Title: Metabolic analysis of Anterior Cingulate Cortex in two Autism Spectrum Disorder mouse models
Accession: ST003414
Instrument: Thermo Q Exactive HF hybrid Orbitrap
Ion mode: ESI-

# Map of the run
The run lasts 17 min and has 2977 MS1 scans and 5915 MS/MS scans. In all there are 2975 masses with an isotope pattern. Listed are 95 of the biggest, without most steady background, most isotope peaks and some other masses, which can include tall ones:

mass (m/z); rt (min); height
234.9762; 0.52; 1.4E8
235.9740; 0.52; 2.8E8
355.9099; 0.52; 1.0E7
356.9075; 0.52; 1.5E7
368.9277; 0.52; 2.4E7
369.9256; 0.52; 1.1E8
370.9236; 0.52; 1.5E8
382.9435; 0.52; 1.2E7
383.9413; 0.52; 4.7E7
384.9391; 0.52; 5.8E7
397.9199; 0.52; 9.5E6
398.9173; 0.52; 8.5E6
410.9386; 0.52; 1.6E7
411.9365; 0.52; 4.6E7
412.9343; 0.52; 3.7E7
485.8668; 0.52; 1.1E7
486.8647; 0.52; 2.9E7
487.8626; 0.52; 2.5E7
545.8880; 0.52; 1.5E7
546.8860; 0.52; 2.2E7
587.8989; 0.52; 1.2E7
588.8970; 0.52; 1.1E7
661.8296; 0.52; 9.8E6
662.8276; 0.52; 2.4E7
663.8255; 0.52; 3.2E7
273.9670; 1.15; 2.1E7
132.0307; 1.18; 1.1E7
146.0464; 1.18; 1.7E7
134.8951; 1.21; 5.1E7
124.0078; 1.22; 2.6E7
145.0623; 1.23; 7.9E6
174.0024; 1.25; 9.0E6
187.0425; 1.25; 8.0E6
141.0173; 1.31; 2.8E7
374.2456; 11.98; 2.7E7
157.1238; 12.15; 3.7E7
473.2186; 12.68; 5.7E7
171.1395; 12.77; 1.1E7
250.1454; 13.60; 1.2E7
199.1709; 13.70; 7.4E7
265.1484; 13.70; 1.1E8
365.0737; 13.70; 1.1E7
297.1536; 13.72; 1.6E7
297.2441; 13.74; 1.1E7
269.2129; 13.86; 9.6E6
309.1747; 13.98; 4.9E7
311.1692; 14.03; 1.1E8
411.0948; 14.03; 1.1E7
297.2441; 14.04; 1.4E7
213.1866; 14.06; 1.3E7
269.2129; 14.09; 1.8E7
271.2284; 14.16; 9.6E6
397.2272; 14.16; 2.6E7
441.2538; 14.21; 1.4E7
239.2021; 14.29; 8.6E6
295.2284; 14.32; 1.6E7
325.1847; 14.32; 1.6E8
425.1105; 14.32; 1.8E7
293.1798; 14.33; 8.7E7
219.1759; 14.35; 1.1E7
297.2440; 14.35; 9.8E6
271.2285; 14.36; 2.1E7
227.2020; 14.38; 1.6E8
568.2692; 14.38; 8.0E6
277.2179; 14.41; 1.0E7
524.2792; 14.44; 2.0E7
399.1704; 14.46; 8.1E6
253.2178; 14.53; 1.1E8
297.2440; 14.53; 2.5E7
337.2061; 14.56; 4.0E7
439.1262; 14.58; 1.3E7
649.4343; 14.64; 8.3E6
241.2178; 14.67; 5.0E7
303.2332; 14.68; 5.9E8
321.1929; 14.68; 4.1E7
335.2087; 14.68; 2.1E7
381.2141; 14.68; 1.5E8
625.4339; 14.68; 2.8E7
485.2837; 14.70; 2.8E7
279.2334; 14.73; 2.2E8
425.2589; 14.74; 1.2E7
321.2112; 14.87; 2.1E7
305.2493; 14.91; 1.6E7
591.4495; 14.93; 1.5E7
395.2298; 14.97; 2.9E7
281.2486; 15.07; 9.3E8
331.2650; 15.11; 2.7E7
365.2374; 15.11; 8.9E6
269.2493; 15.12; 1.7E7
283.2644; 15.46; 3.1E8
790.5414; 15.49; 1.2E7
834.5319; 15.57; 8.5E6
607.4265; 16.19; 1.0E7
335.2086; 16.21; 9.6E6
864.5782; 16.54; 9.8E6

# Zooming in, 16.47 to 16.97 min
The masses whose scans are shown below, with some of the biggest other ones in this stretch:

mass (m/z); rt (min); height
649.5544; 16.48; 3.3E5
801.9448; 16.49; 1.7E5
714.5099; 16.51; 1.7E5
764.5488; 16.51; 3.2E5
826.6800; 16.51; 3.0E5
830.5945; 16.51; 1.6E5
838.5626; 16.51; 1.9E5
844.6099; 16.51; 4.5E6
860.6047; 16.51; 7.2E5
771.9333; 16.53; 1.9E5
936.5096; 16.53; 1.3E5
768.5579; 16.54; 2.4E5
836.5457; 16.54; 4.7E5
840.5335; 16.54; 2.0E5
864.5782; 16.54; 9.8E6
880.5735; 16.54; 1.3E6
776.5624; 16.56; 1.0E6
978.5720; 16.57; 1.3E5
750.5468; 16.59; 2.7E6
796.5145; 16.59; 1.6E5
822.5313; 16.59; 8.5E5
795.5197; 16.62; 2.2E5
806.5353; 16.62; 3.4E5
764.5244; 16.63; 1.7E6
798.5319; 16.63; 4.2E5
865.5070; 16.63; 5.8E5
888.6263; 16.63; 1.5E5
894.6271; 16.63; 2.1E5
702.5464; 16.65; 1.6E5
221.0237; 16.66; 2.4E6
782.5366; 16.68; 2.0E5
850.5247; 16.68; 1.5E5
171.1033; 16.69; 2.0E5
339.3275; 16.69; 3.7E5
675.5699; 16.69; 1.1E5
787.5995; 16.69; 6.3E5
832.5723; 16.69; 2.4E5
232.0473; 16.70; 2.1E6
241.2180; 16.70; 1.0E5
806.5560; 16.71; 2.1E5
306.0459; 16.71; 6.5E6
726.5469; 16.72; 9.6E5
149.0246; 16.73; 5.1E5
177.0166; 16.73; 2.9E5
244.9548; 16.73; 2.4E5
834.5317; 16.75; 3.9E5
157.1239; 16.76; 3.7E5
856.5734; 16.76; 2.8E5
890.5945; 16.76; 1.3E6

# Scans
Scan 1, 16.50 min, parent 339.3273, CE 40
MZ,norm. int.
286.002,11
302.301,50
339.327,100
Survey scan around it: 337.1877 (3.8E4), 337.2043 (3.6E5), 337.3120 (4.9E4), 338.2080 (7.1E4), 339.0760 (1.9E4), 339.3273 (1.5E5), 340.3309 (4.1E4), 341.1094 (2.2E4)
Composition C22H43O2-; not identified further. This scan alone may not settle the call.

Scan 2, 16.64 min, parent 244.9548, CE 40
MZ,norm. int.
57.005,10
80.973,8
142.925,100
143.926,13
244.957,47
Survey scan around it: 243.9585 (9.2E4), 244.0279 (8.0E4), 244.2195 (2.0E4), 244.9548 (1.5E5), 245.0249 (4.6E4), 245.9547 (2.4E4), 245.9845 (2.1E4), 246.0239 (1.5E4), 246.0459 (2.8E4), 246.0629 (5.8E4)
Likely inorganic or metal-containing ion. This scan alone may not settle the call. Estimated probability 0.78.

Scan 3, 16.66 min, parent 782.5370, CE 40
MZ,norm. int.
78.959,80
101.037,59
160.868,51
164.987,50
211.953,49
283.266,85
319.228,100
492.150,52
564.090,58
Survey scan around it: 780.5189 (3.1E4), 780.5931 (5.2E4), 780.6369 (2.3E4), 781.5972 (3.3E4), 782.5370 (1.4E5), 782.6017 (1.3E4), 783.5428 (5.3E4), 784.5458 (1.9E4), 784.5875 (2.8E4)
Best ion formula, uncertain: C43H77NO9P-.

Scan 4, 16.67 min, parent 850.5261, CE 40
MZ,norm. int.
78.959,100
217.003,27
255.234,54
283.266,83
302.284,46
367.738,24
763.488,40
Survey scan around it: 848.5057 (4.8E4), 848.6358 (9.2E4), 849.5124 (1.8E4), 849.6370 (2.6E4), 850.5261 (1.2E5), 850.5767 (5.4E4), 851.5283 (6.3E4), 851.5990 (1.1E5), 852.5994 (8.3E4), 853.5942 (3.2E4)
Best ion formula, uncertain: C46H77NO11P-. Estimated probability 0.61.
Peak assignments:
283.266 = C18H35O2-
255.234 = C16H31O2-
78.959 = O3P-

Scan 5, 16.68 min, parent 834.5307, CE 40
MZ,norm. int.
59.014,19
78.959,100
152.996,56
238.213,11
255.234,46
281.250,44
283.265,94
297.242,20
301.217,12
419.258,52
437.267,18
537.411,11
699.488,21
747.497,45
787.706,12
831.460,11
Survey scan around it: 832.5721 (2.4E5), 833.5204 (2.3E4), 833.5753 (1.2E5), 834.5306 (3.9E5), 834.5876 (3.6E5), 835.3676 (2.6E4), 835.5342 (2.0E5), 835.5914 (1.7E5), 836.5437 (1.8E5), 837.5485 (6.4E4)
A weak lead: PS 40:6, C46H78NO10P, [M-H]-. Estimated probability 0.53.
Peak assignments:
747.497 = C43H72O8P- loss of C3H5NO2
537.411 = C32H58O4P-
419.258 = C21H40O6P-
283.265 = C18H35O2-
281.250 = C18H33O2-
255.234 = C16H31O2-
152.996 = C3H6O5P-
78.959 = O3P-
59.014 = C2H3O2-

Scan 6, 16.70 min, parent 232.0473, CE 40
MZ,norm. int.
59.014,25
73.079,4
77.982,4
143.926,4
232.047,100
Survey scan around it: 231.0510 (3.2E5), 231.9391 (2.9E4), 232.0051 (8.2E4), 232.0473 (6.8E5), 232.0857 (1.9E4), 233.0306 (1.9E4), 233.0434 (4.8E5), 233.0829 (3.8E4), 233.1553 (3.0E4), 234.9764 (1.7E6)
Best ion formula, uncertain: C8H10NO7-. This scan alone may not settle the call. Estimated probability 0.69.
Peak assignments:
232.047 = C8H10NO7- (precursor)
59.014 = C2H3O2-
Possible structures for C8H11NO7 [M-H]- (probability):
2,3-diacetyloxy-4-amino-4-oxobutanoic acid, CC(=O)OC(C(N)=O)C(OC(C)=O)C(=O)O: 0.15
CC(=O)OC1COC2C(O[N+](=O)[O-])COC12: 0.03
other: 0.82

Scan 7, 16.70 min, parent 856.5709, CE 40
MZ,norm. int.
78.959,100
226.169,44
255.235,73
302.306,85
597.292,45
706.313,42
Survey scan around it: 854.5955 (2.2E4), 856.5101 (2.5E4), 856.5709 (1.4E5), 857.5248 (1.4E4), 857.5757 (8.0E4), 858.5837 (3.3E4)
Best ion formula, uncertain: C46H83NO11P-. This scan alone may not settle the call.

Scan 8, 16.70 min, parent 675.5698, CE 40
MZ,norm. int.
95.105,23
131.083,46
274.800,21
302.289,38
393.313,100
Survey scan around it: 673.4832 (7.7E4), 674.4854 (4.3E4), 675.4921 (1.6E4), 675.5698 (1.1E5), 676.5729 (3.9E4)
Best ion formula, uncertain: C41H75N2O5-. This scan alone may not settle the call. Estimated probability 0.78.
Peak assignments:
393.313 = C23H41N2O3-
131.083 = C5H11N2O2-

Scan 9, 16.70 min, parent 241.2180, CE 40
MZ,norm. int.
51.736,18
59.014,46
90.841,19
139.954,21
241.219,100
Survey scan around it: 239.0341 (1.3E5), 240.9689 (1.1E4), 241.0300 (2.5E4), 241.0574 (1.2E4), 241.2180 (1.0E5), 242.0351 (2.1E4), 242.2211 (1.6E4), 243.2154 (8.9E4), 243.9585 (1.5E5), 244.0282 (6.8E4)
Best ion formula, uncertain: C15H29O2-. This scan alone may not settle the call.

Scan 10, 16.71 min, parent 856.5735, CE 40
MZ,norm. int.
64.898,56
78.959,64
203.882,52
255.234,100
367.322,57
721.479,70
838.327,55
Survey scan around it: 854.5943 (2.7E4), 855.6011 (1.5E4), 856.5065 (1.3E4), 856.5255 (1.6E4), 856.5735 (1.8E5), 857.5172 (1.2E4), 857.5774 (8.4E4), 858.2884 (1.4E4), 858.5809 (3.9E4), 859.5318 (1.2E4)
Best ion formula, uncertain: C46H83NO11P-. This scan alone may not settle the call.

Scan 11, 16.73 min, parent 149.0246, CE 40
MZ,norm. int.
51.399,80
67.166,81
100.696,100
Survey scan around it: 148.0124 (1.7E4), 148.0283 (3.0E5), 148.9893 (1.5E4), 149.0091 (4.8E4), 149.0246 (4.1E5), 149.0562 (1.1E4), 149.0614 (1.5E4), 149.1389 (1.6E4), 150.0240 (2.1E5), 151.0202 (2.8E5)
Best ion formula, uncertain: C8H5O3-. This scan alone may not settle the call. Some main peaks are unassigned, so the spectrum may be mixed.

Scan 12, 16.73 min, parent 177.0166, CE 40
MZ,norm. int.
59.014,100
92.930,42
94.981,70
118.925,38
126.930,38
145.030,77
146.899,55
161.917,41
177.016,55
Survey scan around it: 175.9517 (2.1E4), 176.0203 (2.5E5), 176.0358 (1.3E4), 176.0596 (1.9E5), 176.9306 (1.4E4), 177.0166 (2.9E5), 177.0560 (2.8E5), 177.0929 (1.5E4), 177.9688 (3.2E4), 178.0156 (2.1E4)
Likely inorganic or metal-containing ion. Estimated probability 0.80. The spectrum may be mixed.

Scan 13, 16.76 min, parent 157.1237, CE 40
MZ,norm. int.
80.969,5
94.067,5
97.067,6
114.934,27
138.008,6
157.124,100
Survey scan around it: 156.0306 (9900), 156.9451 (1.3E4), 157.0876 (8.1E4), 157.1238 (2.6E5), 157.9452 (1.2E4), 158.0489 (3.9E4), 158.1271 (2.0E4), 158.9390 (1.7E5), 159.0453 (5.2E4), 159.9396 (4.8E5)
Best ion formula, uncertain: C9H17O2-.

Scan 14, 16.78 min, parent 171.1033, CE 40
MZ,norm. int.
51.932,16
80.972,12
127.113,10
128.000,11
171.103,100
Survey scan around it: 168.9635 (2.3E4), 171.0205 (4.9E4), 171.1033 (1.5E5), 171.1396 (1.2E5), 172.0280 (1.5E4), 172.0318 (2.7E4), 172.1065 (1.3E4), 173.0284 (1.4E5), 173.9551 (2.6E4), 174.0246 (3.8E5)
Best ion formula, uncertain: C9H15O3-. The spectrum may be mixed.

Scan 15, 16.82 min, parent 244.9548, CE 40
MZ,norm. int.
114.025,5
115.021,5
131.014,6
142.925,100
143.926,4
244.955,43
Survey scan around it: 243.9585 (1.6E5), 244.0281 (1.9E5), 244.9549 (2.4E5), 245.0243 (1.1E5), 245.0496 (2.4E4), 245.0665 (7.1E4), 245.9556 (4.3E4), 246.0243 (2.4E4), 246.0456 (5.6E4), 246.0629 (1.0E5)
Likely inorganic or metal-containing ion. Estimated probability 0.80.

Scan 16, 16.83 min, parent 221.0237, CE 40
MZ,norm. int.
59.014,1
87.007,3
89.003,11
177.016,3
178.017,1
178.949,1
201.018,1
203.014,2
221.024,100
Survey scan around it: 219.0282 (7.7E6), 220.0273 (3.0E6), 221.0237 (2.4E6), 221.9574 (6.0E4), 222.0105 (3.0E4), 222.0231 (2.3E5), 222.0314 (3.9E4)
Losses from the precursor: H2O to 203.014, HF to 201.018.

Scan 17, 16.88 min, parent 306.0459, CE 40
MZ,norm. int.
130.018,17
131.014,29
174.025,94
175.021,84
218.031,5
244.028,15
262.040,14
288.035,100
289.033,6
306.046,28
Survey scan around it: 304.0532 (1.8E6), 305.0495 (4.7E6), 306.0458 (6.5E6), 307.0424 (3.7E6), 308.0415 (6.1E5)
Ranked ion formulas (unconfirmed): C13H10FN3O3P-, score 0.14. Losses from the precursor: H2O to 288.035.

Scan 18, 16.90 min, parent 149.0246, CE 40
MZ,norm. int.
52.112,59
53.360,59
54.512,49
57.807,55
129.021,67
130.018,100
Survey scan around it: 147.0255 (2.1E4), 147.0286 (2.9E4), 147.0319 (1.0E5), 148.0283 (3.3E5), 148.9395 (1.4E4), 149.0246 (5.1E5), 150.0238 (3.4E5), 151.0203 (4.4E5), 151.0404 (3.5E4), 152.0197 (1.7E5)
Best ion formula, uncertain: C8H5O3-. This scan alone may not settle the call. Some main peaks are unassigned, so the spectrum may be mixed.

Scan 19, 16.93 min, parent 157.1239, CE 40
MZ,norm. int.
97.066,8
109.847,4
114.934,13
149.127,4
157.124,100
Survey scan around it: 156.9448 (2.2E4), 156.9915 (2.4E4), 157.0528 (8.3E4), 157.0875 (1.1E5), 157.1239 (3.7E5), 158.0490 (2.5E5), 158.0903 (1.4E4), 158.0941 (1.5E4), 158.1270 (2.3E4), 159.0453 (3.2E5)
Likely formula C9H18O2 ([M-H]-, ion C9H17O2-).

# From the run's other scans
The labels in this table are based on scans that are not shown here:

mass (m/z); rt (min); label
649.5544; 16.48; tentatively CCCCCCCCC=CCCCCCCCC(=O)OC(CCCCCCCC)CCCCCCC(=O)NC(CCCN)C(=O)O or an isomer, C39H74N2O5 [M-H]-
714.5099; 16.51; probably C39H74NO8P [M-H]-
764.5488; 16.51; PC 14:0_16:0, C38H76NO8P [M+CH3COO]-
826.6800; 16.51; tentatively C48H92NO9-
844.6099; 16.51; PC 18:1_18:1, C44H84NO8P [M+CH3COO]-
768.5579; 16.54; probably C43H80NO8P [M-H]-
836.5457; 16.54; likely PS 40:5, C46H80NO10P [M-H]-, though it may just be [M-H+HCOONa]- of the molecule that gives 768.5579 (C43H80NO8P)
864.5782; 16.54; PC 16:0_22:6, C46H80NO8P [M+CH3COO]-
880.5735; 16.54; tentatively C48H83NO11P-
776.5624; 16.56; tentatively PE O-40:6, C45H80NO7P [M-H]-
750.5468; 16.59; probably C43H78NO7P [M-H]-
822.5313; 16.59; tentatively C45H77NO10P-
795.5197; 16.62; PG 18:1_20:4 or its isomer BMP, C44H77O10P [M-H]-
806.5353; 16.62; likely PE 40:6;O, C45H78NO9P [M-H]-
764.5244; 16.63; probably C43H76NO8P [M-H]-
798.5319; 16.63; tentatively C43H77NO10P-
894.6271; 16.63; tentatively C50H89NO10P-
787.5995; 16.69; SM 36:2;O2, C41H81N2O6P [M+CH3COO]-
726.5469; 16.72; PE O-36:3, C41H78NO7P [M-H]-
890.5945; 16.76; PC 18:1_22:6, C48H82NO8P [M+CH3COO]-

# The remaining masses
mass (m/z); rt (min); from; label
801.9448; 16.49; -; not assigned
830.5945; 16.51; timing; probably [M+HCOO]- of the molecule that gives 844.6099 (PC 18:1_18:1)
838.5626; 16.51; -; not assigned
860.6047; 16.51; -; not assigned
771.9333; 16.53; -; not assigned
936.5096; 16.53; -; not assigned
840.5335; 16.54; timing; probably [M+Cl]- of the molecule that gives 864.5782 (PC 16:0_22:6)
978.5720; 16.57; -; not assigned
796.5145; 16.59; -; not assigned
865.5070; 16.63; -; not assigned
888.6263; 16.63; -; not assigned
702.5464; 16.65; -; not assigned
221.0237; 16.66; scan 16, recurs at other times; not assigned (perhaps background, or a peak's tail)
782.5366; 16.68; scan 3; tentatively C43H77NO9P-
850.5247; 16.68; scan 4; tentatively C46H77NO11P-
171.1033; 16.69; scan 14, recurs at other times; tentatively C9H15O3- (the spectrum may be mixed) (perhaps background, or a peak's tail)
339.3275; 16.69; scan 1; probably C22H43O2-
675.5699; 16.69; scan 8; tentatively C41H75N2O5-
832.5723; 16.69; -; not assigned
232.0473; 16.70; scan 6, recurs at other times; tentatively C8H10NO7- (perhaps background, or a peak's tail)
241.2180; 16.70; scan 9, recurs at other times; tentatively C15H29O2- (perhaps background, or a peak's tail)
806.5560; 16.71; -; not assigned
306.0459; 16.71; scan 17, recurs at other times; not assigned (perhaps background, or a peak's tail)
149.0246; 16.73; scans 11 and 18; tentatively C8H5O3- (the spectrum may be mixed)
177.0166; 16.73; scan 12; probably an inorganic or metal-containing ion
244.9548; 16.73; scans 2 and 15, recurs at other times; probably an inorganic or metal-containing ion (perhaps background, or a peak's tail)
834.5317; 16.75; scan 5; tentatively PS 40:6, C46H78NO10P [M-H]-
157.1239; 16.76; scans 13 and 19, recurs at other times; probably C9H18O2 [M-H]- (perhaps background, or a peak's tail)
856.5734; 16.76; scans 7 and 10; tentatively C46H83NO11P-

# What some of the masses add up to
- At 16.51 min, 2 masses probably come from one molecule, PC 18:1_18:1 (C44H84NO8P): 844.6099 [M+CH3COO]- and 830.5945 [M+HCOO]-.
- At 16.54 min, 2 masses probably come from one molecule, PC 16:0_22:6 (C46H80NO8P): 864.5782 [M+CH3COO]- and 840.5335 [M+Cl]-.